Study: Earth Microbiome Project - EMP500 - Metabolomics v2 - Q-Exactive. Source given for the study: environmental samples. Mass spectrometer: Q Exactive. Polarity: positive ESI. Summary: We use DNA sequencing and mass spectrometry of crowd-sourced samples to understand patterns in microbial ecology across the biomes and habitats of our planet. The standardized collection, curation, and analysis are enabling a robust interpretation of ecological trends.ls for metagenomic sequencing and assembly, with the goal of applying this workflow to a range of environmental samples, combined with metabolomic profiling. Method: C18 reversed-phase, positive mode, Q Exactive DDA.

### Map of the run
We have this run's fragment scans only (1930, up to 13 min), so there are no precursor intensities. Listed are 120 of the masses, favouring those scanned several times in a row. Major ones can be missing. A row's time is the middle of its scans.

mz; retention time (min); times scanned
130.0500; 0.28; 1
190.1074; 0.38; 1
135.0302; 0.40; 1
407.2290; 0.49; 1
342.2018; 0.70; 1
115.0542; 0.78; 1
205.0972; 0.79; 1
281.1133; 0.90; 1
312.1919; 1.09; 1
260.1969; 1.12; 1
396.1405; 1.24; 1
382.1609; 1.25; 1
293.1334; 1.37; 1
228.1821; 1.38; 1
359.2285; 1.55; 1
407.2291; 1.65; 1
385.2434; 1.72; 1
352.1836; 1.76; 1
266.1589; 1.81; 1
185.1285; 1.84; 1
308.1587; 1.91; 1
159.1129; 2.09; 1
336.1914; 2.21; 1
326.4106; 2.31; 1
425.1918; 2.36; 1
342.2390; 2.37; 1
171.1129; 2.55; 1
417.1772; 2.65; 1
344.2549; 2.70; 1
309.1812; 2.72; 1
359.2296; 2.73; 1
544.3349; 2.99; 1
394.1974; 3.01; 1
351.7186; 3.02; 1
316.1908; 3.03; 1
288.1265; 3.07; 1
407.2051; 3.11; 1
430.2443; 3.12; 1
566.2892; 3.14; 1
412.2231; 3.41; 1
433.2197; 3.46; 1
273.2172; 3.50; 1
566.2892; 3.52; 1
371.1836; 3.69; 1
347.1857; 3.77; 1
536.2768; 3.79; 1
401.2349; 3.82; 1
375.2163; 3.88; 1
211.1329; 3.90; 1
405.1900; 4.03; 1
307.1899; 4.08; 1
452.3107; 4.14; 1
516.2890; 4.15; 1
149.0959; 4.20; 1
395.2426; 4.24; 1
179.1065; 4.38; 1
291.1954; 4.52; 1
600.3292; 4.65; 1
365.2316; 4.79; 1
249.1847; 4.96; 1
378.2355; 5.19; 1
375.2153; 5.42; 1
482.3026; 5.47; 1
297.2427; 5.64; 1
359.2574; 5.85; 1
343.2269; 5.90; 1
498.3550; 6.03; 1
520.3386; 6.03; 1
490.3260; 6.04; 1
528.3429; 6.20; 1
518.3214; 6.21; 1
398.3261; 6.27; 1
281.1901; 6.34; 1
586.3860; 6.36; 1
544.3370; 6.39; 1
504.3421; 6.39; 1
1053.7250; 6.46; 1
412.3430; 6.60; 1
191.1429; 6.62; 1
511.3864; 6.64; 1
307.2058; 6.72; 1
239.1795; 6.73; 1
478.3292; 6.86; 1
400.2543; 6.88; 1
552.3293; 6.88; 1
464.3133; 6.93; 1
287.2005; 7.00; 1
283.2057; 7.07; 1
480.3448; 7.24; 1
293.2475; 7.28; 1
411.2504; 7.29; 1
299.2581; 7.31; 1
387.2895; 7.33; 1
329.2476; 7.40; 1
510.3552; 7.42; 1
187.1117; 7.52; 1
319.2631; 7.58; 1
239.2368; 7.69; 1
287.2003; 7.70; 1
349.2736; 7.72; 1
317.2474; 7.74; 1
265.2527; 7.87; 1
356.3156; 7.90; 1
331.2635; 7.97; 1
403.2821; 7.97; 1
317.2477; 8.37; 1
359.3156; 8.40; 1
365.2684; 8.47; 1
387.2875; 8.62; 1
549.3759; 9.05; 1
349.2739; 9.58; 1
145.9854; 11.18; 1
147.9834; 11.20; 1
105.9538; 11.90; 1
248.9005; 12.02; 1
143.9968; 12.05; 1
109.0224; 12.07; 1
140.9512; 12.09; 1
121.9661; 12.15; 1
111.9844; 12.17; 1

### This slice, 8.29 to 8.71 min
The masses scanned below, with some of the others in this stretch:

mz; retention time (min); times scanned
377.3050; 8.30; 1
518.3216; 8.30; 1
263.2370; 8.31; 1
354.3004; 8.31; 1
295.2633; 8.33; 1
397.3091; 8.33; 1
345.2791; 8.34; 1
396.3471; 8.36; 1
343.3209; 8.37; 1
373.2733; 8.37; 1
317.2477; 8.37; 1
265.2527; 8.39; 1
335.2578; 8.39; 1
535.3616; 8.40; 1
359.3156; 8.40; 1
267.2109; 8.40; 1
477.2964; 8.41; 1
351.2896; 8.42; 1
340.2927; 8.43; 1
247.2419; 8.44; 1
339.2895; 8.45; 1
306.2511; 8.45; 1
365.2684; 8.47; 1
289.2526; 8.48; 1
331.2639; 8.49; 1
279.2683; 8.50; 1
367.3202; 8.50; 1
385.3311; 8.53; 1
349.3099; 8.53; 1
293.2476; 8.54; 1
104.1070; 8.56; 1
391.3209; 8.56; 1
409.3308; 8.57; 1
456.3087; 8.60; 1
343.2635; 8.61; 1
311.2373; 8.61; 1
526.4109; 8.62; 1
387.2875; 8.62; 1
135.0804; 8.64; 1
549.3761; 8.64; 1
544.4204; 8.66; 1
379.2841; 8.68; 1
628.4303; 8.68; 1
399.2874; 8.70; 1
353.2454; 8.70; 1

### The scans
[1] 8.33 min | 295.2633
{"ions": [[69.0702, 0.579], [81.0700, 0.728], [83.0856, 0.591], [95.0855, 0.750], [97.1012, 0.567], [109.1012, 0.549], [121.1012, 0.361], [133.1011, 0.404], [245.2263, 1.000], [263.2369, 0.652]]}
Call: A weak lead: FA 18:1;O methyl ester, C19H36O3, [M+H-H2O]+. Confidence 0.66.
Annotated peaks: m/z 263.2369 C18H31O+ (loss of CH4O); m/z 245.2263 C18H29+; m/z 133.1011 C10H13+; m/z 121.1012 C9H13+ (loss of C10H22O2); m/z 109.1012 C8H13+ (loss of C11H22O2); m/z 97.1012 C7H13+ (loss of C12H22O2); m/z 95.0855 C7H11+; m/z 83.0856 C6H11+; m/z 81.0700 C6H9+; m/z 69.0702 C5H9+

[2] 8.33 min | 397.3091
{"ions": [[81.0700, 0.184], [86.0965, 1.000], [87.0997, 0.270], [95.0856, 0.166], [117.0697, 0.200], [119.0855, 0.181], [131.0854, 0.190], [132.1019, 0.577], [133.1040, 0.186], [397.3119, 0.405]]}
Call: By mass alone: 132.1019 C6H14NO2+, 131.0854 C10H11+, 119.0855 C9H11+, 117.0697 C9H9+, 95.0856 C7H11+, 86.0965 C5H12N+, 81.0700 C6H9+. Possible markers: 86.0965 (leucine or isoleucine immonium).

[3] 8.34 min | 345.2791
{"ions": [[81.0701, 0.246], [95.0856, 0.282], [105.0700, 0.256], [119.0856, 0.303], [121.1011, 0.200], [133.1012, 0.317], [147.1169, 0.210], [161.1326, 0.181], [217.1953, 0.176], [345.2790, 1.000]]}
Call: The ion is C23H37O2+. Confidence 1.00.
Annotated peaks: m/z 345.2790 precursor; m/z 217.1953 C16H25+ (loss of C7H12O2); m/z 161.1326 C12H17+ (loss of C11H20O2); m/z 147.1169 C11H15+ (loss of C12H22O2); m/z 133.1012 C10H13+; m/z 121.1011 C9H13+; m/z 119.0856 C9H11+; m/z 105.0700 C8H9+; m/z 95.0856 C7H11+; m/z 81.0701 C6H9+

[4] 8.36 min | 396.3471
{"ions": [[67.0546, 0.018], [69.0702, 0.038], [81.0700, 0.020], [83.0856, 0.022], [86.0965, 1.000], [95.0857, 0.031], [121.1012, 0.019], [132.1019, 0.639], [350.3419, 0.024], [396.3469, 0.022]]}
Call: Ion C24H46NO3+, likely [M+H]+ of C24H45NO3; structure open. Confidence 0.97. Likely class: Carboxylic acids and derivatives.
Annotated peaks: m/z 396.3469 precursor; m/z 132.1019 C6H14NO2+; m/z 86.0965 C5H12N+

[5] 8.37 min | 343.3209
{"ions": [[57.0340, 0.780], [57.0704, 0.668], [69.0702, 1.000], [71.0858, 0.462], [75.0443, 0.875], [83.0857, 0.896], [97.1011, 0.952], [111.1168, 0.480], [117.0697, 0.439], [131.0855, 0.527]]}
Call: Probably MG O-18:1, C21H42O3, as [M+H]+. Confidence 0.70.
Annotated peaks: m/z 111.1168 C8H15+; m/z 97.1011 C7H13+; m/z 83.0857 C6H11+; m/z 75.0443 C3H7O2+; m/z 71.0858 C5H11+; m/z 69.0702 C5H9+; m/z 57.0704 C4H9+; m/z 57.0340 C3H5O+

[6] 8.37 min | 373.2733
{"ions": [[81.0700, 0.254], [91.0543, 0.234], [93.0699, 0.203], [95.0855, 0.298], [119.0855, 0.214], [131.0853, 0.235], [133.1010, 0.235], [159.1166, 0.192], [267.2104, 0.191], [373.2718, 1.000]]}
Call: The ion is C24H37O3+. Confidence 1.00. Likely class: Fatty Acyls.
Annotated peaks: m/z 373.2718 precursor; m/z 267.2104 C20H27+ (loss of C4H10O3); m/z 159.1166 C12H15+; m/z 133.1010 C10H13+; m/z 131.0853 C10H11+; m/z 119.0855 C9H11+; m/z 95.0855 C7H11+; m/z 93.0699 C7H9+; m/z 91.0543 C7H7+; m/z 81.0700 C6H9+

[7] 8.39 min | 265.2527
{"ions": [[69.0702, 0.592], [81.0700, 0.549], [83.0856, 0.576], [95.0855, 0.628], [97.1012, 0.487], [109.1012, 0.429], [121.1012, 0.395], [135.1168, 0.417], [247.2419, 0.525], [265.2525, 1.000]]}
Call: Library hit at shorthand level: FA 18:1 | C18H34O2 | [M+H-H2O]+. The chain is known only by its carbons and double bonds. Class: fatty acid.
Annotated peaks: m/z 265.2525 precursor; m/z 247.2419 C18H31+ (loss of H2O); m/z 135.1168 C10H15+ (loss of C8H18O); m/z 121.1012 C9H13+ (loss of C9H20O); m/z 109.1012 C8H13+ (loss of C10H20O); m/z 97.1012 C7H13+ (loss of C11H20O); m/z 95.0855 C7H11+ (loss of C11H22O); m/z 83.0856 C6H11+ (loss of C12H22O); m/z 81.0700 C6H9+ (loss of C12H24O); m/z 69.0702 C5H9+ (loss of C13H24O)

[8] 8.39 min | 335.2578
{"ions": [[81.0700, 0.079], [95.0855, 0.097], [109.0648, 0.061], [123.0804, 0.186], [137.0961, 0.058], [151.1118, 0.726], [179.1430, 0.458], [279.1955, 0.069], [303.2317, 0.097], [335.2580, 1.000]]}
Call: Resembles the [M+H]+ spectrum of FA 18:3 (m/z 279.2319); the precursor differs by +C3H4O. So [M+H]+ of C21H34O3. The formula is firmer than the structure.
Annotated peaks: m/z 335.2580 precursor; m/z 279.1955 C17H27O3+ (loss of C4H8); m/z 179.1430 C12H19O+ (loss of C9H16O2); m/z 151.1118 C10H15O+ (loss of C11H20O2); m/z 137.0961 C9H13O+ (loss of C12H22O2); m/z 123.0804 C8H11O+; m/z 109.0648 C7H9O+; m/z 95.0855 C7H11+; m/z 81.0700 C6H9+

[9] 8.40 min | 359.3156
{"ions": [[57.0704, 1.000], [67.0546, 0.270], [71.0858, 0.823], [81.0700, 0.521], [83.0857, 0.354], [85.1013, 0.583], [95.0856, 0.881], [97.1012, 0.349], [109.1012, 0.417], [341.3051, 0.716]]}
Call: [M+H]+ of MG 18:0, C21H42O4; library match, given at the level the spectrum supports. Class: monoacylglycerol.
Annotated peaks: m/z 341.3051 C21H41O3+ (loss of H2O); m/z 109.1012 C8H13+; m/z 97.1012 C7H13+; m/z 95.0856 C7H11+; m/z 85.1013 C6H13+; m/z 83.0857 C6H11+; m/z 81.0700 C6H9+; m/z 71.0858 C5H11+; m/z 67.0546 C5H7+; m/z 57.0704 C4H9+

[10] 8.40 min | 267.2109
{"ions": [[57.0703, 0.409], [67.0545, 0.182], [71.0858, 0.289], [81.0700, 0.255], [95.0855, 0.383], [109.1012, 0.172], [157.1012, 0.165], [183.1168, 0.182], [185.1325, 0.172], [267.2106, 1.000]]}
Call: The ion is C20H27+. Confidence 1.00.
Annotated peaks: m/z 267.2106 precursor; m/z 185.1325 C14H17+ (loss of C6H10); m/z 183.1168 C14H15+ (loss of C6H12); m/z 157.1012 C12H13+ (loss of C8H14); m/z 109.1012 C8H13+ (loss of C12H14); m/z 95.0855 C7H11+ (loss of C13H16); m/z 81.0700 C6H9+ (loss of C14H18); m/z 71.0858 C5H11+ (loss of C15H16); m/z 67.0545 C5H7+; m/z 57.0703 C4H9+

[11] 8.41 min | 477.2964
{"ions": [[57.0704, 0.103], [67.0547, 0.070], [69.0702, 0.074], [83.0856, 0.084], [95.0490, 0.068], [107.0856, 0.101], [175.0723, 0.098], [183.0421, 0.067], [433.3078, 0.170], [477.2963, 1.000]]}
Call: By mass alone: 107.0856 C8H11+, 95.0490 C6H7O+, 83.0856 C6H11+, 69.0702 C5H9+, 67.0547 C5H7+, 57.0704 C4H9+.

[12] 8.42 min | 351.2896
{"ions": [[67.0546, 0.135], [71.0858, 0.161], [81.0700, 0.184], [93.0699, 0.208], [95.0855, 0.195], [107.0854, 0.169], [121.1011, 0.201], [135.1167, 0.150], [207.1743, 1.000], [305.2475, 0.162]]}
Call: The ion is C22H39O3+. Confidence 0.92.
Annotated peaks: m/z 305.2475 C20H33O2+ (loss of C2H6O); m/z 207.1743 C14H23O+ (loss of C8H16O2); m/z 135.1167 C10H15+; m/z 121.1011 C9H13+; m/z 107.0854 C8H11+; m/z 95.0855 C7H11+; m/z 93.0699 C7H9+; m/z 81.0700 C6H9+; m/z 71.0858 C5H11+; m/z 67.0546 C5H7+

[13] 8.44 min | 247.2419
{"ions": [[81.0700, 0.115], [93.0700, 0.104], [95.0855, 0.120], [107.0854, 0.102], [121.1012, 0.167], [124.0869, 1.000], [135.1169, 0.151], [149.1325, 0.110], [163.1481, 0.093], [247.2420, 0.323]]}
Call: Appears at about the same time as scan 7, and the two masses fit one molecule, C18H34O2, as [M+H-H2O]+ there and [M+H-2H2O]+ here. So this ion is probably C18H31+.

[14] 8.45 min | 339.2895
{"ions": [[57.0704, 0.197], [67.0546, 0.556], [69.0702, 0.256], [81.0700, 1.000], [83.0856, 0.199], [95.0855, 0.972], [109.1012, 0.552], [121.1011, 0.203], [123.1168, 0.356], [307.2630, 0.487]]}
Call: The ion is C21H39O3+. Confidence 1.00. Likely class: Glycerolipids.
Annotated peaks: m/z 307.2630 C20H35O2+ (loss of CH4O); m/z 123.1168 C9H15+; m/z 121.1011 C9H13+; m/z 109.1012 C8H13+; m/z 95.0855 C7H11+; m/z 83.0856 C6H11+; m/z 81.0700 C6H9+; m/z 69.0702 C5H9+; m/z 67.0546 C5H7+; m/z 57.0704 C4H9+

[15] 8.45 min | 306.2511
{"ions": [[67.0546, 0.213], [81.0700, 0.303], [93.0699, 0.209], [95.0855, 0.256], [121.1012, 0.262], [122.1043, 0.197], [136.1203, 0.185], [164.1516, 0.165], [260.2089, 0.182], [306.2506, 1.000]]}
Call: Neutral losses: C2H6O to 260.2089. By mass alone: 95.0855 C7H11+, 93.0699 C7H9+, 81.0700 C6H9+, 67.0546 C5H7+.

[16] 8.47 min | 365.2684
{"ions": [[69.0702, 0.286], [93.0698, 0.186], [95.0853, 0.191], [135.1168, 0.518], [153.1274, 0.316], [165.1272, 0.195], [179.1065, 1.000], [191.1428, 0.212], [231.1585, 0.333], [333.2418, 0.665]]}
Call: The ion is C22H37O4+. Confidence 0.99.
Annotated peaks: m/z 333.2418 C21H33O3+ (loss of CH4O); m/z 231.1585 C12H23O4+ (loss of C10H14); m/z 191.1428 C13H19O+ (loss of C9H18O3); m/z 179.1065 C11H15O2+ (loss of C11H22O2); m/z 165.1272 C11H17O+; m/z 153.1274 C10H17O+; m/z 135.1168 C10H15+; m/z 95.0853 C7H11+; m/z 93.0698 C7H9+; m/z 69.0702 C5H9+

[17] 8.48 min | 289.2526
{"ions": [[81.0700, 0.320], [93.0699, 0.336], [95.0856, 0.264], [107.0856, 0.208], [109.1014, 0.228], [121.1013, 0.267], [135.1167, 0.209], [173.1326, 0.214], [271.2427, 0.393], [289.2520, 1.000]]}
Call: Ion C20H33O+, likely [M+H-H2O]+ of C20H34O2; structure open. Confidence 0.83. Likely class: Fatty Acyls.
Annotated peaks: m/z 289.2520 precursor; m/z 271.2427 C20H31+ (loss of H2O); m/z 173.1326 C13H17+ (loss of C7H16O); m/z 135.1167 C10H15+ (loss of C10H18O); m/z 121.1013 C9H13+ (loss of C11H20O); m/z 109.1014 C8H13+ (loss of C12H20O); m/z 107.0856 C8H11+ (loss of C12H22O); m/z 95.0856 C7H11+ (loss of C13H22O); m/z 93.0699 C7H9+ (loss of C13H24O); m/z 81.0700 C6H9+

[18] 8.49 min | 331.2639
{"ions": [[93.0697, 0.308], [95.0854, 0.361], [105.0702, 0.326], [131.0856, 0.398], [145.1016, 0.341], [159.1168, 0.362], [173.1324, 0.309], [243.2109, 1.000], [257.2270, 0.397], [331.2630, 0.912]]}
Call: The ion is C22H35O2+. Confidence 1.00.
Annotated peaks: m/z 331.2630 precursor; m/z 257.2270 C19H29+ (loss of C3H6O2); m/z 243.2109 C18H27+ (loss of C4H8O2); m/z 173.1324 C13H17+ (loss of C9H18O2); m/z 159.1168 C12H15+ (loss of C10H20O2); m/z 145.1016 C11H13+ (loss of C11H22O2); m/z 131.0856 C10H11+; m/z 105.0702 C8H9+; m/z 95.0854 C7H11+; m/z 93.0697 C7H9+

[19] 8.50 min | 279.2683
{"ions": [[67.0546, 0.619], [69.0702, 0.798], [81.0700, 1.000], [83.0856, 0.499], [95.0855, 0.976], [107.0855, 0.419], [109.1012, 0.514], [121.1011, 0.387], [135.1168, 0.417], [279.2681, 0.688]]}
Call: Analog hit: FA 16:1 | [M+H-H2O]+ | delta +42.0470 | +C3H6. That gives C19H35O+. Probably C3H6 more (longer chain); the site is not known. Treat the relationship as a lead only.
Annotated peaks: m/z 279.2681 precursor; m/z 135.1168 C10H15+ (loss of C9H20O); m/z 121.1011 C9H13+ (loss of C10H22O); m/z 109.1012 C8H13+ (loss of C11H22O); m/z 107.0855 C8H11+ (loss of C11H24O); m/z 95.0855 C7H11+ (loss of C12H24O); m/z 83.0856 C6H11+ (loss of C13H24O); m/z 81.0700 C6H9+ (loss of C13H26O); m/z 69.0702 C5H9+; m/z 67.0546 C5H7+

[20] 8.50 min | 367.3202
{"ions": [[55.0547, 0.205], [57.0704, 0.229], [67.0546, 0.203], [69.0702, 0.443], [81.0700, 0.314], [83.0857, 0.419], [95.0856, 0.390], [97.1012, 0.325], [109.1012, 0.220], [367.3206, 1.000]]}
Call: Lipid MG 20:1 (C23H44O4, [M+H-H2O]+); chains and positions are not fixed. Confidence 0.93.
Annotated peaks: m/z 367.3206 precursor; m/z 109.1012 C8H13+; m/z 97.1012 C7H13+; m/z 95.0856 C7H11+; m/z 83.0857 C6H11+; m/z 81.0700 C6H9+; m/z 69.0702 C5H9+; m/z 67.0546 C5H7+; m/z 57.0704 C4H9+; m/z 55.0547 C4H7+

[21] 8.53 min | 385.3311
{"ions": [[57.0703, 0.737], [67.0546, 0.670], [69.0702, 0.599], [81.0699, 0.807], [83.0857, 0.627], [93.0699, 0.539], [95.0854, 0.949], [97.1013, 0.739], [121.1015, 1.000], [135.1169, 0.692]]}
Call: Elutes with scan 20, and together they fit one molecule, C23H44O4, as [M+H-H2O]+ there and [M+H]+ here. So this ion is probably C23H45O4+.
Annotated peaks: m/z 135.1169 C10H15+; m/z 121.1015 C9H13+; m/z 97.1013 C7H13+; m/z 95.0854 C7H11+; m/z 93.0699 C7H9+; m/z 83.0857 C6H11+; m/z 81.0699 C6H9+; m/z 69.0702 C5H9+; m/z 67.0546 C5H7+; m/z 57.0703 C4H9+

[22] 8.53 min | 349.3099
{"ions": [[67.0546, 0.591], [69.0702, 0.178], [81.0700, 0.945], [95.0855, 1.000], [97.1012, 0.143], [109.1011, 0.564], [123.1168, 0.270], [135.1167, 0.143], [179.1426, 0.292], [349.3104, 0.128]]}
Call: Comes out with scan 20, and the two masses fit one molecule, C23H44O4, as [M+H-H2O]+ there and [M+H-2H2O]+ here. That would make the ion C23H41O2+.
Annotated peaks: m/z 349.3104 precursor; m/z 179.1426 C12H19O+ (loss of C11H22O); m/z 135.1167 C10H15+; m/z 123.1168 C9H15+; m/z 109.1011 C8H13+; m/z 97.1012 C7H13+; m/z 95.0855 C7H11+; m/z 81.0700 C6H9+; m/z 69.0702 C5H9+; m/z 67.0546 C5H7+

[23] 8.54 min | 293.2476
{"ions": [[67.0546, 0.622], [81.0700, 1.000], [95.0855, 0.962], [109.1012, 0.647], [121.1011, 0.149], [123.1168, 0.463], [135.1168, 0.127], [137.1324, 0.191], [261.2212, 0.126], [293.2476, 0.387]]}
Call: A weak lead: FA 18:3 methyl ester, C19H32O2, [M+H]+. Confidence 0.59.
Annotated peaks: m/z 293.2476 precursor; m/z 261.2212 C18H29O+ (loss of CH4O); m/z 137.1324 C10H17+ (loss of C9H16O2); m/z 135.1168 C10H15+ (loss of C9H18O2); m/z 123.1168 C9H15+ (loss of C10H18O2); m/z 121.1011 C9H13+ (loss of C10H20O2); m/z 109.1012 C8H13+ (loss of C11H20O2); m/z 95.0855 C7H11+ (loss of C12H22O2); m/z 81.0700 C6H9+; m/z 67.0546 C5H7+

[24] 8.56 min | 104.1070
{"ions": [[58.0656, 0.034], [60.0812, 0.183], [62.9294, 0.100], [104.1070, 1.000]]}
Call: Tentatively Choline, C[N+](C)(C)CCO (C5H14NO, [M]+). Confidence 0.62. Likely class: Organonitrogen compounds.
Annotated peaks: m/z 104.1070 precursor; m/z 60.0812 C3H10N+ (loss of C2H4O); m/z 58.0656 C3H8N+ (loss of C2H6O)
Structure candidates for C5H14NO [M]+, most likely first: Choline, C[N+](C)(C)CCO, p=0.62; other, p=0.38

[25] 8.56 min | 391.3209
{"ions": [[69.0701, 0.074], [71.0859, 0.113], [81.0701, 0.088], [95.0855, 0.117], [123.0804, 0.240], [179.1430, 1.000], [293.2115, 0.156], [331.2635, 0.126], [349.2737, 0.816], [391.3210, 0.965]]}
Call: Ion formula probably C25H43O3+. Confidence 0.70.
Annotated peaks: m/z 391.3210 precursor; m/z 349.2737 C22H37O3+ (loss of C3H6); m/z 331.2635 C22H35O2+ (loss of C3H8O); m/z 293.2115 C18H29O3+ (loss of C7H14); m/z 179.1430 C12H19O+; m/z 123.0804 C8H11O+; m/z 95.0855 C7H11+; m/z 81.0701 C6H9+; m/z 71.0859 C5H11+; m/z 69.0701 C5H9+

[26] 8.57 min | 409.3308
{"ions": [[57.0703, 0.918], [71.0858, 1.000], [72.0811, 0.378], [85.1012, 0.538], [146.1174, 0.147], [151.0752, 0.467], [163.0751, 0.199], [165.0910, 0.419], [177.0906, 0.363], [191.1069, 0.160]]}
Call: The ion is C25H45O4+. A better scan would help confirm this. Confidence 0.96.
Annotated peaks: m/z 191.1069 C12H15O2+; m/z 177.0906 C11H13O2+; m/z 165.0910 C10H13O2+; m/z 163.0751 C10H11O2+; m/z 151.0752 C9H11O2+; m/z 85.1012 C6H13+; m/z 71.0858 C5H11+; m/z 57.0703 C4H9+

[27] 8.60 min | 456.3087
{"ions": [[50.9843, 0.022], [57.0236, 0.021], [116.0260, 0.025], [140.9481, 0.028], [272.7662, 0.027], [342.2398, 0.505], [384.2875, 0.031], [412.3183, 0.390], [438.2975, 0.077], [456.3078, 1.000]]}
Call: Neutral losses: H2O to 438.2975, CO2 to 412.3183. Ranked ion formulas (unconfirmed): C21H47NO7P+, score 0.85; C26H43NNaO4+, score 0.13. Top candidate: [M+H]+ of C21H46NO7P. Under C21H47NO7P+: peaks explained: 438.2975 C21H45NO6P+, 412.3183 C20H47NO5P+, 384.2875 C18H43NO5P+, 342.2398 C15H37NO5P+.

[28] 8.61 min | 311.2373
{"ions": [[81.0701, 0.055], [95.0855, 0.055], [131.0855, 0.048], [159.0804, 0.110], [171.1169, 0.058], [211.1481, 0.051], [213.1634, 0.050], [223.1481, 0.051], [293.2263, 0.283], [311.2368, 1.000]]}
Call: The ion is C22H31O+. Confidence 0.99.
Annotated peaks: m/z 311.2368 precursor; m/z 293.2263 C22H29+ (loss of H2O); m/z 223.1481 C17H19+ (loss of C5H12O); m/z 213.1634 C16H21+ (loss of C6H10O); m/z 211.1481 C16H19+ (loss of C6H12O); m/z 171.1169 C13H15+ (loss of C9H16O); m/z 159.0804 C11H11O+ (loss of C11H20); m/z 131.0855 C10H11+ (loss of C12H20O); m/z 95.0855 C7H11+; m/z 81.0701 C6H9+

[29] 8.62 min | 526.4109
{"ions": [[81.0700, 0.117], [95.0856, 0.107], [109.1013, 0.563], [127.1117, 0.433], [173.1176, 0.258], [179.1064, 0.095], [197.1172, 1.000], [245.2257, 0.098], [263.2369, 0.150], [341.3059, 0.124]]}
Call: Ion formula probably C30H56NO6+. Confidence 0.51.
Annotated peaks: m/z 341.3059 C21H41O3+ (loss of C9H15NO3); m/z 263.2369 C18H31O+; m/z 245.2257 C18H29+; m/z 197.1172 C11H17O3+; m/z 179.1064 C11H15O2+; m/z 173.1176 C9H17O3+; m/z 127.1117 C8H15O+; m/z 109.1013 C8H13+; m/z 95.0856 C7H11+; m/z 81.0700 C6H9+

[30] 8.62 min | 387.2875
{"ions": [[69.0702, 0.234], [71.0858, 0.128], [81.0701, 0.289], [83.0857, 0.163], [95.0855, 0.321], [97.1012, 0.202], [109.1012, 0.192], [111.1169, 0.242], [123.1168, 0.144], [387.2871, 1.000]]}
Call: Ion formula probably C23H40NaO3+. Another ion of the same compound would help confirm this. Confidence 0.79.
Annotated peaks: m/z 387.2871 precursor; m/z 123.1168 C9H15+; m/z 111.1169 C8H15+; m/z 109.1012 C8H13+; m/z 97.1012 C7H13+; m/z 95.0855 C7H11+; m/z 83.0857 C6H11+; m/z 81.0701 C6H9+; m/z 71.0858 C5H11+; m/z 69.0702 C5H9+

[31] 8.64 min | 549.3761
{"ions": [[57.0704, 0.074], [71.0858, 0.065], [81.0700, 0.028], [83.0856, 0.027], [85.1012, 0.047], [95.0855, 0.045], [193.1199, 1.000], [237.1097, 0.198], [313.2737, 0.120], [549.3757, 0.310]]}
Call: Ion formula probably C30H54NaO7+.
Annotated peaks: m/z 549.3757 precursor; m/z 313.2737 C19H37O3+; m/z 237.1097 C11H18NaO4+; m/z 193.1199 C10H18NaO2+; m/z 95.0855 C7H11+; m/z 85.1012 C6H13+; m/z 71.0858 C5H11+; m/z 57.0704 C4H9+

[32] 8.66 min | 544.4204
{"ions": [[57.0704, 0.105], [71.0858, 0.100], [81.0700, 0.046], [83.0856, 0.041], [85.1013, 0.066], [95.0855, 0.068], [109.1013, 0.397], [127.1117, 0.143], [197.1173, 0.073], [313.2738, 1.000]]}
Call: Ion formula probably C30H58NO7+.
Annotated peaks: m/z 313.2738 C19H37O3+; m/z 197.1173 C11H17O3+; m/z 127.1117 C8H15O+; m/z 109.1013 C8H13+; m/z 95.0855 C7H11+; m/z 85.1013 C6H13+; m/z 83.0856 C6H11+; m/z 81.0700 C6H9+; m/z 71.0858 C5H11+; m/z 57.0704 C4H9+

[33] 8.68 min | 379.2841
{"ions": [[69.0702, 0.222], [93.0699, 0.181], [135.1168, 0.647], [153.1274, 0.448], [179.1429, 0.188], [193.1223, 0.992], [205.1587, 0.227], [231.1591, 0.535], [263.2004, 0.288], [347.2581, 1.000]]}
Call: The ion is C23H39O4+. Confidence 0.96.
Annotated peaks: m/z 347.2581 C22H35O3+ (loss of CH4O); m/z 263.2004 C17H27O2+ (loss of C6H12O2); m/z 231.1591 C12H23O4+ (loss of C11H16); m/z 205.1587 C14H21O+ (loss of C9H18O3); m/z 193.1223 C12H17O2+ (loss of C11H22O2); m/z 179.1429 C12H19O+; m/z 153.1274 C10H17O+; m/z 135.1168 C10H15+; m/z 93.0699 C7H9+; m/z 69.0702 C5H9+

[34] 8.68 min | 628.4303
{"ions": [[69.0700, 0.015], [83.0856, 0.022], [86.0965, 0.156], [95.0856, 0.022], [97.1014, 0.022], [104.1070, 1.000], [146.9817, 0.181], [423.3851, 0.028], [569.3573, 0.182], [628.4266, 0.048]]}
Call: Lipid LPC 24:1 (C32H64NO7P, [M+Na]+); chains and positions are not fixed. Confidence 0.93.
Annotated peaks: m/z 628.4266 precursor; m/z 569.3573 C29H55NaO7P+ (loss of C3H9N); m/z 146.9817 C2H5NaO4P+; m/z 104.1070 C5H14NO+; m/z 86.0965 C5H12N+

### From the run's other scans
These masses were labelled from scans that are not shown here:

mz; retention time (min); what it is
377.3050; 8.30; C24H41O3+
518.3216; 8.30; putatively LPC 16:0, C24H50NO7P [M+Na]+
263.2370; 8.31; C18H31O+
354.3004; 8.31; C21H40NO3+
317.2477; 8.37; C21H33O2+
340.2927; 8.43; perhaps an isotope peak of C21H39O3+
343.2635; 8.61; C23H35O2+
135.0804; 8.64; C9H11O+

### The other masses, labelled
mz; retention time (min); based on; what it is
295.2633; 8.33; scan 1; tentatively FA 18:1;O methyl ester, C19H36O3 [M+H-H2O]+
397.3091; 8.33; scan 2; unlabelled
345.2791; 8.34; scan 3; C23H37O2+
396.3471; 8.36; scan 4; probably C24H45NO3 [M+H]+
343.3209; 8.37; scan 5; likely MG O-18:1, C21H42O3 [M+H]+
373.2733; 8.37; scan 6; C24H37O3+
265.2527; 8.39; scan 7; putatively FA 18:1, C18H34O2 [M+H-H2O]+
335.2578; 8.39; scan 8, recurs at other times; probably C21H34O3 [M+H]+ (perhaps background, or a peak's tail)
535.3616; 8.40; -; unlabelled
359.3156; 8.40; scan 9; putatively MG 18:0, C21H42O4 [M+H]+
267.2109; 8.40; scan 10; C20H27+
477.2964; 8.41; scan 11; unlabelled
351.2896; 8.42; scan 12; C22H39O3+
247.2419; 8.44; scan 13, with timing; probably [M+H-2H2O]+ of the molecule that gives 265.2527 (putatively FA 18:1)
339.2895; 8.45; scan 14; C21H39O3+
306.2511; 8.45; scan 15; unlabelled
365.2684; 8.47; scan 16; C22H37O4+
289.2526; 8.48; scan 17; probably C20H34O2 [M+H-H2O]+
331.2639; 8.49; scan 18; C22H35O2+
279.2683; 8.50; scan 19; C19H35O+
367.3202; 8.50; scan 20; MG 20:1, C23H44O4 [M+H-H2O]+
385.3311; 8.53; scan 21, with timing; probably [M+H]+ of the molecule that gives 367.3202 (MG 20:1)
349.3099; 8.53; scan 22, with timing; probably [M+H-2H2O]+ of the molecule that gives 367.3202 (MG 20:1)
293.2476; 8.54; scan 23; tentatively FA 18:3 methyl ester, C19H32O2 [M+H]+
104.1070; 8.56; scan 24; tentatively Choline, C5H14NO [M]+
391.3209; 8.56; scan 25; tentatively C25H43O3+
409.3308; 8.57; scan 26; probably C25H45O4+
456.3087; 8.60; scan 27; unlabelled
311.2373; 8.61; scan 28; C22H31O+
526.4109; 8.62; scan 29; tentatively C30H56NO6+
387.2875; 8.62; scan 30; tentatively C23H40NaO3+
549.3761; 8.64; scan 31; tentatively C30H54NaO7+
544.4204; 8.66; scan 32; tentatively C30H58NO7+
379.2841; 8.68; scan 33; C23H39O4+
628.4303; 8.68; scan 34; LPC 24:1, C32H64NO7P [M+Na]+
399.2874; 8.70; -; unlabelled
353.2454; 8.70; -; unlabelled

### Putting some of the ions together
- At 8.39 min, 2 masses probably come from one molecule, putatively FA 18:1 (C18H34O2): 265.2527 [M+H-H2O]+ and 247.2419 [M+H-2H2O]+.
- At 8.50 min, 3 masses probably come from one molecule, MG 20:1 (C23H44O4): 367.3202 [M+H-H2O]+, 385.3311 [M+H]+ and 349.3099 [M+H-2H2O]+.